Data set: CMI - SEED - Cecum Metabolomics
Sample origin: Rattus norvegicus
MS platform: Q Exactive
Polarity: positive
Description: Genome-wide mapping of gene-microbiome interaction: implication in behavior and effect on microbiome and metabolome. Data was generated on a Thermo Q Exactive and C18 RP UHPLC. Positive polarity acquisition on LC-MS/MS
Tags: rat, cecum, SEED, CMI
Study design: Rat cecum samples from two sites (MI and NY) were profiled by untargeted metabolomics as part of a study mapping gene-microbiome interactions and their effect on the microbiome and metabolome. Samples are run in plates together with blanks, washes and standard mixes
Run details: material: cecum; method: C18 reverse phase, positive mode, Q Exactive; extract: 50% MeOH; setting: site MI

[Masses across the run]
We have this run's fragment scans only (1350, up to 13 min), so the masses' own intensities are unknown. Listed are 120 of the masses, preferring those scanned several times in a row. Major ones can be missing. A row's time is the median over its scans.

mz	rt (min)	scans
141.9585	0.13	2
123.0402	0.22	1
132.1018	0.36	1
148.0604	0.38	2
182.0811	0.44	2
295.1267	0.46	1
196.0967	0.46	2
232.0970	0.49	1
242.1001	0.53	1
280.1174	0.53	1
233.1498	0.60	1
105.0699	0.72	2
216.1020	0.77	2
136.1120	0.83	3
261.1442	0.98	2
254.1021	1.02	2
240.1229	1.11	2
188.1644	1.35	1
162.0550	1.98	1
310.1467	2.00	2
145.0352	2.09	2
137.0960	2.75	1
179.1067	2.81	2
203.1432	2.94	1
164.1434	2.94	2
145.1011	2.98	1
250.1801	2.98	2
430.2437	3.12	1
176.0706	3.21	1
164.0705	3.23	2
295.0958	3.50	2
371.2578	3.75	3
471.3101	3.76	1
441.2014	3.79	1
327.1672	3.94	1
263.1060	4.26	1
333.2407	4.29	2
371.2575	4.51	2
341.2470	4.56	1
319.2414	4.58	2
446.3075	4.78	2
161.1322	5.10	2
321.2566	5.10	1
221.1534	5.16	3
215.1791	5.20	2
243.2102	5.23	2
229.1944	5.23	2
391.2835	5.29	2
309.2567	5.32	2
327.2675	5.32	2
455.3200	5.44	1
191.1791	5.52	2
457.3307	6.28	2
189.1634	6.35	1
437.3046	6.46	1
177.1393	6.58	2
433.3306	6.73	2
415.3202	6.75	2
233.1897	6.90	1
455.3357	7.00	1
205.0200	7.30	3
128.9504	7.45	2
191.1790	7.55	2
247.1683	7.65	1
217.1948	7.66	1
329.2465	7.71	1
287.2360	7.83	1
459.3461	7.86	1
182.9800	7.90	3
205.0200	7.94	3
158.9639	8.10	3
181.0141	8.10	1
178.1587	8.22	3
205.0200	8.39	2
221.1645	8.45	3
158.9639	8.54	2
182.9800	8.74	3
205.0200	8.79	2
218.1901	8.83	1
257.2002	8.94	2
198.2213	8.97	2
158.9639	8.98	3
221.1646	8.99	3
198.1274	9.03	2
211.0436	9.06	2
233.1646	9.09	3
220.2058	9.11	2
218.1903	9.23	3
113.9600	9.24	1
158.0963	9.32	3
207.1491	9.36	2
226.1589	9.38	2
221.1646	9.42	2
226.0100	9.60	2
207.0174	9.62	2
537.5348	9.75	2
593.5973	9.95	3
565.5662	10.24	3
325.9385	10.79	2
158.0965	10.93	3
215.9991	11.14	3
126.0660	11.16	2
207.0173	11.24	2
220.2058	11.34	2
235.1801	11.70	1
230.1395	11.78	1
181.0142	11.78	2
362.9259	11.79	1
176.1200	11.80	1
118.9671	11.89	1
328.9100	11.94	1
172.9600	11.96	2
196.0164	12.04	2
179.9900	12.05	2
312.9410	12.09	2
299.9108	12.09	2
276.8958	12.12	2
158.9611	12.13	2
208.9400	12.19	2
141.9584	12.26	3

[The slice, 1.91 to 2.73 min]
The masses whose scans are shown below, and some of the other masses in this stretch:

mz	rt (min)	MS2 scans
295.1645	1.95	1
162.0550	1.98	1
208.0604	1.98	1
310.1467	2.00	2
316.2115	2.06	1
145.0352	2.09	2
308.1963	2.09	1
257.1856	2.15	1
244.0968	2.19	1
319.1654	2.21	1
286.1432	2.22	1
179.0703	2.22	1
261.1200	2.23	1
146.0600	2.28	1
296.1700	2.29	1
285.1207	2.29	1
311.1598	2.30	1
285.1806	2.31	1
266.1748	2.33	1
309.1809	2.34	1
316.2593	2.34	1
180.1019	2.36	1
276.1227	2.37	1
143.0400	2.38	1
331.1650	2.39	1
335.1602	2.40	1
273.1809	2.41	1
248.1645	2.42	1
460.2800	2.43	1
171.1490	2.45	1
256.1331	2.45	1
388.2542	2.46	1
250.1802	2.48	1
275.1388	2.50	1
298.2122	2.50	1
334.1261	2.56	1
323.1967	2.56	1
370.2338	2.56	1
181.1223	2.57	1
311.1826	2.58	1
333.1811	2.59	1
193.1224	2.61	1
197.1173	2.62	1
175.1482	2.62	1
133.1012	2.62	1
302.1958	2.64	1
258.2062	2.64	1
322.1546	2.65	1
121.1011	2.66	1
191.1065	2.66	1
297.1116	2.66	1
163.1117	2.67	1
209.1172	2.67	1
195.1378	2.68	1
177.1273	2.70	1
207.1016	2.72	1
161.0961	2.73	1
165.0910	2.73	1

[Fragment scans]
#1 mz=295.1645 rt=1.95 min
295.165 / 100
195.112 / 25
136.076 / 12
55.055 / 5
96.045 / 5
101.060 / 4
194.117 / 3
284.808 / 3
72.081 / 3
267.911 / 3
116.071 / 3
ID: Composition C15H23N2O4+; not identified further.
Peak formulas, by exact mass:
55.055: C4H7+
72.081: C4H10N+
96.045: C5H6NO+
101.060: C5H9O2+
116.071: C5H10NO2+
136.076: C8H10NO+
194.117: C11H16NO2+
195.112: C10H15N2O2+
295.165: C15H23N2O4+ precursor

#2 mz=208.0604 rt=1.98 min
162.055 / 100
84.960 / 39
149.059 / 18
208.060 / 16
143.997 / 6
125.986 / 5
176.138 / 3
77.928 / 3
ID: C10H10NO4+; most likely C10H9NO4 as [M+H]+. No structure assigned.
Peak formulas, by exact mass:
149.059: C9H9O2+ (CHNO2 lost)
162.055: C9H8NO2+ (CH2O2 lost)
208.060: C10H10NO4+ precursor

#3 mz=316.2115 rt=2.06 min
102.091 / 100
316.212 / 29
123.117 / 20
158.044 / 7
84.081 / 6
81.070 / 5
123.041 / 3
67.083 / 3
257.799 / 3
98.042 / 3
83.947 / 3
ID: C16H30NO5+; most likely C16H29NO5 as [M+H]+. No structure assigned. Class: Fatty Acyls.
Possible structures for C16H29NO5 [M+H]+ (probability):
COC(=O)CCC(=O)OCCN1C(C)(C)CC(O)CC1(C)C, p=0.11
CC1(C)CC(OC(=O)CCCC(=O)O)CC(C)(C)N1CCO (in silico), p=0.03
COC(=O)CCC(=O)OC1CC(C)(C)N(CCO)C(C)(C)C1 (in silico), p=0.03
other, p=0.83
Peak formulas, by exact mass:
81.070: C6H9+
84.081: C5H10N+
102.091: C5H12NO+
123.117: C9H15+
158.044: C6H8NO4+
316.212: C16H30NO5+ precursor

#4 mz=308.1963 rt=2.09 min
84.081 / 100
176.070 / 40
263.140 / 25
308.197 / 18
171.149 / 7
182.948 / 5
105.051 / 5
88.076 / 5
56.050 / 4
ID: Composition C16H26N3O3+; not identified further.
Peak formulas, by exact mass:
56.050: C3H6N+
84.081: C5H10N+
88.076: C4H10NO+
171.149: C9H19N2O+
176.070: C10H10NO2+
308.197: C16H26N3O3+ precursor

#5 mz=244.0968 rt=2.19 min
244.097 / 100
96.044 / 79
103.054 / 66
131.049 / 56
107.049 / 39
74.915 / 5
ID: Composition C14H14NO3+; not identified further.
Peak formulas, by exact mass:
96.044: C5H6NO+
103.054: C8H7+
107.049: C7H7O+
131.049: C9H7O+
244.097: C14H14NO3+ precursor

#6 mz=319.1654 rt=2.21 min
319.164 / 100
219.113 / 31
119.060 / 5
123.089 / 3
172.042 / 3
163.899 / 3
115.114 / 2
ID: Best ion formula, uncertain: C17H23N2O4+. This scan alone may not settle the call.
Peak formulas, by exact mass:
119.060: C7H7N2+
219.113: C12H15N2O2+
319.164: C17H23N2O4+ precursor

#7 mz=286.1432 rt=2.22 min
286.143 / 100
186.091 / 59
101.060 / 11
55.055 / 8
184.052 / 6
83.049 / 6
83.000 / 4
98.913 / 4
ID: Composition C17H20NO3+; not identified further.
Peak formulas, by exact mass:
55.055: C4H7+
83.049: C5H7O+
101.060: C5H9O2+
186.091: C12H12NO+
286.143: C17H20NO3+ precursor

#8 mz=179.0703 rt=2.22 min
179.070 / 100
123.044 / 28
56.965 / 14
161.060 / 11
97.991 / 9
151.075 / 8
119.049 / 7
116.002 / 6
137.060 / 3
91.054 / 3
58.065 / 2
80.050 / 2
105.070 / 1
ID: C10H11O3+; most likely C10H10O3 as [M+H]+. No structure assigned.
Possible structures for C10H10O3 [M+H]+ (probability):
5,6-dihydroxy-2-methyl-2,3-dihydroinden-1-one, CC1Cc2cc(O)c(O)cc2C1=O, p=0.09
Coniferyl aldehyde, COc1cc(C=CC=O)ccc1O, p=0.05
other, p=0.86
Peak formulas, by exact mass:
91.054: C7H7+ (C3H4O3 lost)
105.070: C8H9+ (C2H2O3 lost)
119.049: C8H7O+ (C2H4O2 lost)
123.044: C7H7O2+ (C3H4O lost)
137.060: C8H9O2+ (C2H2O lost)
151.075: C9H11O2+ (CO lost)
161.060: C10H9O2+ (H2O lost)
179.070: C10H11O3+ precursor

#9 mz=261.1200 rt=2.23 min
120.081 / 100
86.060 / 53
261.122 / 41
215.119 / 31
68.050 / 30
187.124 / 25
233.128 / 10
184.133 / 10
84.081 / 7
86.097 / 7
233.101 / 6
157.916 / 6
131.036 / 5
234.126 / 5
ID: C14H17N2O3+; most likely C14H16N2O3 as [M+H]+. No structure assigned.
Peak formulas, by exact mass:
68.050: C4H6N+
84.081: C5H10N+
86.060: C4H8NO+
86.097: C5H12N+
120.081: C8H10N+
187.124: C12H15N2+ (C2H2O3 lost)
215.119: C13H15N2O+ (CH2O2 lost)
233.128: C13H17N2O2+ (CO lost)
261.122: C14H17N2O3+ precursor

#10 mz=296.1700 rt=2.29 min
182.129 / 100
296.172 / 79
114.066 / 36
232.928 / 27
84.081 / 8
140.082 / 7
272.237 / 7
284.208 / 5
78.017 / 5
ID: Low-mass fragments fit 140.082 C6H10N3O+, 84.081 C5H10N+.

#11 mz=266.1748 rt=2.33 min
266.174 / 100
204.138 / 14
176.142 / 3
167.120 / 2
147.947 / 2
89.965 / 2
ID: C15H24NO3+; most likely C15H23NO3 as [M+H]+. No structure assigned.
Peak formulas, by exact mass:
176.142: C12H18N+ (C3H6O3 lost)
204.138: C13H18NO+ (C2H6O2 lost)
266.174: C15H24NO3+ precursor

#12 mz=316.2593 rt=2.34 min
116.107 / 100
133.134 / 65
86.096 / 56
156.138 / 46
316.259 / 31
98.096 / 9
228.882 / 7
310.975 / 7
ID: Tentative formulas, best first: C16H34N3O3+ 0.71. The first would be C16H33N3O3 as [M+H]+. If C16H34N3O3+: assigned ions: 156.138 C9H18NO+, 133.134 C6H17N2O+, 116.107 C6H14NO+, 98.096 C6H12N+, 86.096 C5H12N+.

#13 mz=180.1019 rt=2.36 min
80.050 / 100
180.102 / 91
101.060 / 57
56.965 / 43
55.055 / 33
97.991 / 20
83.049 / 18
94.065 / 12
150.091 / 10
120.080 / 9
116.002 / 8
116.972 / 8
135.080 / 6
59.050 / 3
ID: Composition C10H14NO2+; not identified further.
Possible structures for C10H14NO2 [M]+ (probability):
carboxybutylpyridinium, O=C(O)CCCC[n+]1ccccc1, p=0.29
other, p=0.71
Peak formulas, by exact mass:
55.055: C4H7+
80.050: C5H6N+
83.049: C5H7O+ (C5H7NO lost)
94.065: C6H8N+ (C4H6O2 lost)
101.060: C5H9O2+ (C5H5N lost)
120.080: C8H10N+ (C2H4O2 lost)
135.080: C9H11O+ (CH3NO lost)
150.091: C9H12NO+ (CH2O lost)
180.102: C10H14NO2+ precursor

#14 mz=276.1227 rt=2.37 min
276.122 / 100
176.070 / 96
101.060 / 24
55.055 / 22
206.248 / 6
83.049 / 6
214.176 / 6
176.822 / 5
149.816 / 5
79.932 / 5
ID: Composition C15H18NO4+; not identified further.
Peak formulas, by exact mass:
55.055: C4H7+
83.049: C5H7O+
101.060: C5H9O2+
176.070: C10H10NO2+
276.122: C15H18NO4+ precursor

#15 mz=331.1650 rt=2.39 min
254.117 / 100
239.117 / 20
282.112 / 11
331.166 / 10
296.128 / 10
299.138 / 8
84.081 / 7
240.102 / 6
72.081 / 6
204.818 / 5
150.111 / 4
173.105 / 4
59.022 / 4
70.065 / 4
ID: Best ion formula, uncertain: C18H23N2O4+.
Peak formulas, by exact mass:
70.065: C4H8N+
72.081: C4H10N+
84.081: C5H10N+
239.117: C15H15N2O+ (C3H8O3 lost)
240.102: C15H14NO2+ (C3H9NO2 lost)
254.117: C16H16NO2+ (C2H7NO2 lost)
282.112: C17H16NO3+
296.128: C18H18NO3+ (H2O + NH3 lost)
299.138: C17H19N2O3+ (CH4O lost)
331.166: C18H23N2O4+ precursor

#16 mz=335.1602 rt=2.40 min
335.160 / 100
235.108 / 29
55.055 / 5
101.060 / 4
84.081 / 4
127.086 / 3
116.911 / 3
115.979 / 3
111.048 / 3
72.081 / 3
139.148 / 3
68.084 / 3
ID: Best ion formula, uncertain: C17H23N2O5+.
Peak formulas, by exact mass:
55.055: C4H7+
72.081: C4H10N+
84.081: C5H10N+
101.060: C5H9O2+
127.086: C6H11N2O+
139.148: C10H19+
235.108: C12H15N2O3+
335.160: C17H23N2O5+ precursor

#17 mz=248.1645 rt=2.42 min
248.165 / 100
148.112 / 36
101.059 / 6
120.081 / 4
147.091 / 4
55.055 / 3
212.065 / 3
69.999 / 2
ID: Composition C15H22NO2+; not identified further.
Peak formulas, by exact mass:
55.055: C4H7+
101.059: C5H9O2+
120.081: C8H10N+
148.112: C10H14N+
248.165: C15H22NO2+ precursor

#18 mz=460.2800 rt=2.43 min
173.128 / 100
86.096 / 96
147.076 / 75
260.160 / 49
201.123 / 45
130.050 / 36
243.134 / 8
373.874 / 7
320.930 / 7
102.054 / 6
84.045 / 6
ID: Tentative formulas, best first: C25H38N3O5+ 0.46. Low-mass fragments fit 147.076 C5H11N2O3+, 130.050 C5H8NO3+, 102.054 C4H8NO2+, 86.096 C5H12N+, 84.045 C4H6NO+. Often a marker: 86.096 (leucine or isoleucine immonium); isomers are possible.

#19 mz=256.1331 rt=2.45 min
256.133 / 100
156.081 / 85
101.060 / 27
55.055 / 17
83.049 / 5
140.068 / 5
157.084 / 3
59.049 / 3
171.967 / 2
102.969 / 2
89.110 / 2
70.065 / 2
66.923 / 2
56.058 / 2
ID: C16H18NO2+; most likely C16H18NO2 as [M]+. No structure assigned.
Possible structures for C16H18NO2 [M]+ (probability):
O=C(O)CCCC[n+]1ccc(-c2ccccc2)cc1 (in silico), p=0.18
O=C(O)CCCC[n+]1cccc(-c2ccccc2)c1 (in silico), p=0.03
other, p=0.79
Peak formulas, by exact mass:
55.055: C4H7+
83.049: C5H7O+
101.060: C5H9O2+
156.081: C11H10N+
256.133: C16H18NO2+ precursor

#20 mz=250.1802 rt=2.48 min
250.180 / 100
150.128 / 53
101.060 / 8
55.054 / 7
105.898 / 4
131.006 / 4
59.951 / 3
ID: Composition C15H24NO2+; not identified further.
Peak formulas, by exact mass:
55.054: C4H7+
101.060: C5H9O2+
150.128: C10H16N+
250.180: C15H24NO2+ precursor

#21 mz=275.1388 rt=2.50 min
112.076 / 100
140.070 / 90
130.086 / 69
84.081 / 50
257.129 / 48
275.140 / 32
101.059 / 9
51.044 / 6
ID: C15H19N2O3+; most likely C15H18N2O3 as [M+H]+. No structure assigned.
Possible structures for C15H18N2O3 [M+H]+ (probability):
O=C(O)CCCCNCC(=O)c1c[nH]c2ccccc12 (in silico), p=0.10
other, p=0.90
Peak formulas, by exact mass:
84.081: C5H10N+
101.059: C5H9O2+
112.076: C6H10NO+
130.086: C6H12NO2+
140.070: C7H10NO2+
257.129: C15H17N2O2+ (H2O lost)
275.140: C15H19N2O3+ precursor

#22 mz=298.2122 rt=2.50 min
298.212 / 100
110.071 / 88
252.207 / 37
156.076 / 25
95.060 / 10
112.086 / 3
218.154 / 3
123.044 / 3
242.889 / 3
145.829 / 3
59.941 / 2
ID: C15H28N3O3+; most likely C15H27N3O3 as [M+H]+. No structure assigned.
Peak formulas, by exact mass:
95.060: C5H7N2+
110.071: C5H8N3+
156.076: C6H10N3O2+
252.207: C14H26N3O+ (CH2O2 lost)
298.212: C15H28N3O3+ precursor

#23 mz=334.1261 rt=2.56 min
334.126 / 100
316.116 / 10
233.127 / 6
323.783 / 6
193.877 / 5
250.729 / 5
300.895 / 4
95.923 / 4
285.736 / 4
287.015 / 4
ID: Best ion formula, uncertain: C15H21NNaO6+. This scan alone may not settle the call.

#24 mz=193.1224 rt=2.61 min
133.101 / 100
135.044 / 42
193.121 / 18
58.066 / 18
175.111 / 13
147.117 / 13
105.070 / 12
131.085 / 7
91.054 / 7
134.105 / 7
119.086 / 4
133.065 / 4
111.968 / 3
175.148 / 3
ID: Composition C12H17O2+; not identified further.
Peak formulas, by exact mass:
91.054: C7H7+
105.070: C8H9+ (C4H8O2 lost)
131.085: C10H11+ (C2H6O2 lost)
133.101: C10H13+ (C2H4O2 lost)
135.044: C8H7O2+ (C4H10 lost)
147.117: C11H15+ (CH2O2 lost)
175.111: C12H15O+ (H2O lost)
193.121: C12H17O2+ precursor

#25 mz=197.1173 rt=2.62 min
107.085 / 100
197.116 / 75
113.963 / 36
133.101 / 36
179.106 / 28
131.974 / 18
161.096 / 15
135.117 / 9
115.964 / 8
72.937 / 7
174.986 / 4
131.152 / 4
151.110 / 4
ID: [M+H]+ of C11H16O3, probably Loliolide, CC1(C)CC(O)CC2(C)OC(=O)C=C12. Class: Benzofurans.
Possible structures for C11H16O3 [M+H]+ (probability):
Loliolide, CC1(C)CC(O)CC2(C)OC(=O)C=C12, p=0.89
other, p=0.11
Peak formulas, by exact mass:
107.085: C8H11+ (C3H6O3 lost)
133.101: C10H13+ (CH2O2 + H2O lost)
135.117: C10H15+ (CH2O3 lost)
161.096: C11H13O+ (2 H2O lost)
179.106: C11H15O2+ (H2O lost)
197.116: C11H17O3+ precursor

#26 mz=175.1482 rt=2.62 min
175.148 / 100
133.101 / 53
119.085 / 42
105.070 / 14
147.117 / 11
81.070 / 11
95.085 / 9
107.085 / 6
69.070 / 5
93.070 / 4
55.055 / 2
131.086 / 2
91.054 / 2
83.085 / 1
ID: Composition C13H19+; not identified further.
Possible structures for C13H20O [M+H-H2O]+ (probability):
2,5,5-trimethyl-1,3,6,7-tetrahydronaphthalen-2-ol, CC1(O)CC=C2C(=CCCC2(C)C)C1, p=0.12
CC1=CC2=CC(O)CC(C)(C)C2CC1 (in silico), p=0.03
other, p=0.85
Peak formulas, by exact mass:
69.070: C5H9+
81.070: C6H9+ (C7H10 lost)
93.070: C7H9+ (C6H10 lost)
95.085: C7H11+ (C6H8 lost)
105.070: C8H9+ (C5H10 lost)
107.085: C8H11+ (C5H8 lost)
119.085: C9H11+ (C4H8 lost)
133.101: C10H13+ (C3H6 lost)
147.117: C11H15+ (C2H4 lost)
175.148: C13H19+ precursor

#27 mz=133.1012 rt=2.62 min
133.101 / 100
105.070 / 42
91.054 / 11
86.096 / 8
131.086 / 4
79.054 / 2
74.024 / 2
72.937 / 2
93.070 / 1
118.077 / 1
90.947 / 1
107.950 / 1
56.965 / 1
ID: Formula only (level 4): ion C10H13+; adduct uncertain.
Peak formulas, by exact mass:
79.054: C6H7+ (C4H6 lost)
91.054: C7H7+ (C3H6 lost)
105.070: C8H9+ (C2H4 lost)
133.101: C10H13+ precursor

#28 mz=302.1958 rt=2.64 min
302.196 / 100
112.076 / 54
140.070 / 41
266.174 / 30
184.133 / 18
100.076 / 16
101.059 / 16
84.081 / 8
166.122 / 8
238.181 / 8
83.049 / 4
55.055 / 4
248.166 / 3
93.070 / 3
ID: C15H28NO5+; most likely C15H27NO5 as [M+H]+. No structure assigned. Class: Fatty Acyls.
Peak formulas, by exact mass:
55.055: C4H7+
83.049: C5H7O+
84.081: C5H10N+
93.070: C7H9+
100.076: C5H10NO+
101.059: C5H9O2+
112.076: C6H10NO+
140.070: C7H10NO2+
166.122: C10H16NO+
184.133: C10H18NO2+
238.181: C14H24NO2+ (CH2O2 + H2O lost)
248.166: C15H22NO2+ (3 H2O lost)
266.174: C15H24NO3+ (2 H2O lost)
302.196: C15H28NO5+ precursor

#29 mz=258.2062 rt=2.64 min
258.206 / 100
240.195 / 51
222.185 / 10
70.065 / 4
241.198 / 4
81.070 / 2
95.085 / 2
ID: C14H28NO3+; most likely C14H27NO3 as [M+H]+. No structure assigned.
Possible structures for C14H27NO3 [M+H]+ (probability):
CC1NC(CCCCCCCC(=O)O)CCC1O, p=0.21
other, p=0.79
Peak formulas, by exact mass:
70.065: C4H8N+
222.185: C14H24NO+ (2 H2O lost)
240.195: C14H26NO2+ (H2O lost)
258.206: C14H28NO3+ precursor

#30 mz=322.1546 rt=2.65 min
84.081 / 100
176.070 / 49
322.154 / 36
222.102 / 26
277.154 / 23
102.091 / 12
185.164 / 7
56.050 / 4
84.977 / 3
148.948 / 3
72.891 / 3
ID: Tentative formulas, best first: C19H20N3O2+ 0.84. The first would be C19H19N3O2 as [M+H]+. If C19H20N3O2+: assigned ions: 222.102 C14H12N3+, 176.070 C10H10NO2+, 102.091 C5H12NO+, 84.081 C5H10N+.

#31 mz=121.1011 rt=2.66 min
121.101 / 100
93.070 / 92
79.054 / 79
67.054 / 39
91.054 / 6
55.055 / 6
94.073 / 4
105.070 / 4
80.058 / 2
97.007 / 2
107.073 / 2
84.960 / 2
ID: Composition C9H13+; not identified further. May be an in-source fragment.
Peak formulas, by exact mass:
55.055: C4H7+ (C5H6 lost)
67.054: C5H7+ (C4H6 lost)
79.054: C6H7+ (C3H6 lost)
91.054: C7H7+ (C2H6 lost)
93.070: C7H9+ (C2H4 lost)
121.101: C9H13+ precursor

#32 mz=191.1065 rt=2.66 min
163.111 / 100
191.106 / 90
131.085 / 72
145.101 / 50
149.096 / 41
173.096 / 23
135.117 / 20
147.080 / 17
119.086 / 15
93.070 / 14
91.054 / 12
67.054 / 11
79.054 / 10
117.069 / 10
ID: Composition C12H15O2+; not identified further.
Peak formulas, by exact mass:
67.054: C5H7+
79.054: C6H7+
91.054: C7H7+
93.070: C7H9+ (C5H6O2 lost)
117.069: C9H9+ (C3H6O2 lost)
119.086: C9H11+ (C3H4O2 lost)
131.085: C10H11+ (C2H4O2 lost)
135.117: C10H15+ (C2O2 lost)
145.101: C11H13+ (CH2O2 lost)
147.080: C10H11O+ (C2H4O lost)
149.096: C10H13O+ (C2H2O lost)
163.111: C11H15O+ (CO lost)
173.096: C12H13O+ (H2O lost)
191.106: C12H15O2+ precursor

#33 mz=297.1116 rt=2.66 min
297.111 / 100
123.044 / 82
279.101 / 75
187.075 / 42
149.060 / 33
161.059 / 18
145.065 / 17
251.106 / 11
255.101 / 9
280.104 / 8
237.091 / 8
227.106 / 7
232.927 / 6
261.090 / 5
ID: Composition C18H17O4+; not identified further.
Peak formulas, by exact mass:
123.044: C7H7O2+
145.065: C10H9O+
149.060: C9H9O2+
161.059: C10H9O2+
187.075: C12H11O2+
227.106: C15H15O2+ (C3H2O2 lost)
237.091: C16H13O2+ (C2H4O2 lost)
251.106: C17H15O2+ (CH2O2 lost)
255.101: C16H15O3+ (C2H2O lost)
261.090: C18H13O2+ (2 H2O lost)
279.101: C18H15O3+ (H2O lost)
297.111: C18H17O4+ precursor

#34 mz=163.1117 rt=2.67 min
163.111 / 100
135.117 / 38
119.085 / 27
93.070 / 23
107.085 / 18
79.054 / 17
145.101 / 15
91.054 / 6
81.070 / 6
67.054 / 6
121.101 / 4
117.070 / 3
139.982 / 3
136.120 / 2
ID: Composition C11H15O+; not identified further.
Peak formulas, by exact mass:
67.054: C5H7+ (C6H8O lost)
79.054: C6H7+ (C5H8O lost)
81.070: C6H9+ (C5H6O lost)
91.054: C7H7+ (C4H8O lost)
93.070: C7H9+ (C4H6O lost)
107.085: C8H11+ (C3H4O lost)
117.070: C9H9+ (C2H6O lost)
119.085: C9H11+ (C2H4O lost)
121.101: C9H13+ (C2H2O lost)
135.117: C10H15+ (CO lost)
145.101: C11H13+ (H2O lost)
163.111: C11H15O+ precursor

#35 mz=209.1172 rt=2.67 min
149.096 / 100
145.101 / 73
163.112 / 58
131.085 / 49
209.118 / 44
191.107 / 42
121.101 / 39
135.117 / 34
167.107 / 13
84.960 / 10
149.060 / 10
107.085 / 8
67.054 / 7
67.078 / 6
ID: Tentatively 12-hydroxyjasmonic acid, O=C(O)CC1CCC(=O)C1CC=CCCO or a related isomer (C12H18O4, [M+H-H2O]+).
Possible structures for C12H18O4 [M+H-H2O]+ (probability):
12-hydroxyjasmonic acid, O=C(O)CC1CCC(=O)C1CC=CCCO, p=0.22
4'-hydroxyjasmonic acid, CC(O)C=CCC1C(=O)CCC1CC(=O)O, p=0.06
other, p=0.72
Peak formulas, by exact mass:
67.054: C5H7+
107.085: C8H11+
121.101: C9H13+ (C3H4O3 lost)
131.085: C10H11+ (C2H6O3 lost)
135.117: C10H15+ (C2H2O3 lost)
145.101: C11H13+ (CH2O2 + H2O lost)
149.060: C9H9O2+ (C3H8O lost)
149.096: C10H13O+ (C2H4O2 lost)
163.112: C11H15O+ (CH2O2 lost)
167.107: C10H15O2+ (C2H2O lost)
191.107: C12H15O2+ (H2O lost)
209.118: C12H17O3+ precursor

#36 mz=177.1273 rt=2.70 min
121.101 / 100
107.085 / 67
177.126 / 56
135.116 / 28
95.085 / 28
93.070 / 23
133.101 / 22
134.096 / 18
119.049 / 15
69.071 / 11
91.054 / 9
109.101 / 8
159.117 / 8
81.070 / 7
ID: Composition C12H17O+; not identified further.
Peak formulas, by exact mass:
69.071: C5H9+
81.070: C6H9+ (C6H8O lost)
91.054: C7H7+ (C5H10O lost)
93.070: C7H9+ (C5H8O lost)
95.085: C7H11+ (C5H6O lost)
107.085: C8H11+ (C4H6O lost)
109.101: C8H13+ (C4H4O lost)
119.049: C8H7O+ (C4H10 lost)
121.101: C9H13+ (C3H4O lost)
133.101: C10H13+ (C2H4O lost)
135.116: C10H15+ (C2H2O lost)
159.117: C12H15+ (H2O lost)
177.126: C12H17O+ precursor

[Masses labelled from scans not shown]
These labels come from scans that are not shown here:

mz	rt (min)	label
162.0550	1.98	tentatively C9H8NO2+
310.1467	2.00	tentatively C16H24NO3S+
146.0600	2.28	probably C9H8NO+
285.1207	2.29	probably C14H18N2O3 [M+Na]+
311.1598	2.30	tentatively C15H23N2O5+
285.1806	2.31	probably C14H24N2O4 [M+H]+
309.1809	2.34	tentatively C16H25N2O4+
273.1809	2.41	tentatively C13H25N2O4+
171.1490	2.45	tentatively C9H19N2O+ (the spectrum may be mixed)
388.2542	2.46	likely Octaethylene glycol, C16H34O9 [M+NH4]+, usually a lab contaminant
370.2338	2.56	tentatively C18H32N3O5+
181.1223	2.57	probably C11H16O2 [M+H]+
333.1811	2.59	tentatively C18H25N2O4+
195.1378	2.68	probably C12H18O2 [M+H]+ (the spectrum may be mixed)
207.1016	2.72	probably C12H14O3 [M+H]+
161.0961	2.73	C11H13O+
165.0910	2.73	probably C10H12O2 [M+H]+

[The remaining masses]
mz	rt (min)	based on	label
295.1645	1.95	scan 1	C15H23N2O4+
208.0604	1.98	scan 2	probably C10H9NO4 [M+H]+
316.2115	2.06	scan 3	probably C16H29NO5 [M+H]+
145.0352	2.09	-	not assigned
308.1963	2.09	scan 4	C16H26N3O3+
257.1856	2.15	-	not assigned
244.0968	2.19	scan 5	C14H14NO3+
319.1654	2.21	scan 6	tentatively C17H23N2O4+
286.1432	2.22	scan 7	C17H20NO3+
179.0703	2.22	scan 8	probably C10H10O3 [M+H]+
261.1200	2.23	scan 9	probably C14H16N2O3 [M+H]+
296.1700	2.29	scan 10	not assigned
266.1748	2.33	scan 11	probably C15H23NO3 [M+H]+
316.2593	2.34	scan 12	not assigned
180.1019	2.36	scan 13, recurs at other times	C10H14NO2+ (perhaps background, or a peak's tail)
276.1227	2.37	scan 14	C15H18NO4+
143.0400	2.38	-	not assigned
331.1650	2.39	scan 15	tentatively C18H23N2O4+
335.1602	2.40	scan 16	tentatively C17H23N2O5+
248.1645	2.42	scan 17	C15H22NO2+
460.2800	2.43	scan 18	not assigned
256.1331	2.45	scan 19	probably C16H18NO2 [M]+
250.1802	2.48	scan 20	C15H24NO2+
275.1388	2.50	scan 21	probably C15H18N2O3 [M+H]+
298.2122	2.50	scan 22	probably C15H27N3O3 [M+H]+
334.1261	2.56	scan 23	tentatively C15H21NNaO6+
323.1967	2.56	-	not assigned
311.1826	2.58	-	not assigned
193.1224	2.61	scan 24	C12H17O2+
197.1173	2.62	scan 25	likely Loliolide, C11H16O3 [M+H]+
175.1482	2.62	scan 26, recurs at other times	C13H19+ (perhaps background, or a peak's tail)
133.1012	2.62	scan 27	C10H13+
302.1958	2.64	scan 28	probably C15H27NO5 [M+H]+
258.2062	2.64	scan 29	probably C14H27NO3 [M+H]+
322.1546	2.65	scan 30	not assigned
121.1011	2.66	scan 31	C9H13+
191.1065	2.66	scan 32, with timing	probably [M+H-2H2O]+ of the molecule that gives 209.1172 (tentatively 12-hydroxyjasmonic acid or an isomer)
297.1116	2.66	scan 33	C18H17O4+
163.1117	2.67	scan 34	C11H15O+
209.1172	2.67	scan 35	tentatively 12-hydroxyjasmonic acid or an isomer, C12H18O4 [M+H-H2O]+
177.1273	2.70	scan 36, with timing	probably [M+H-H2O]+ of the molecule that gives 195.1378 (C12H18O2)

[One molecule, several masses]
- At 2.67 min, 2 masses probably come from one molecule, tentatively 12-hydroxyjasmonic acid or an isomer (C12H18O4): 209.1172 [M+H-H2O]+ and 191.1065 [M+H-2H2O]+.
- At 2.68 min, 2 masses probably come from one molecule, C12H18O2: 195.1378 [M+H]+ and 177.1273 [M+H-H2O]+.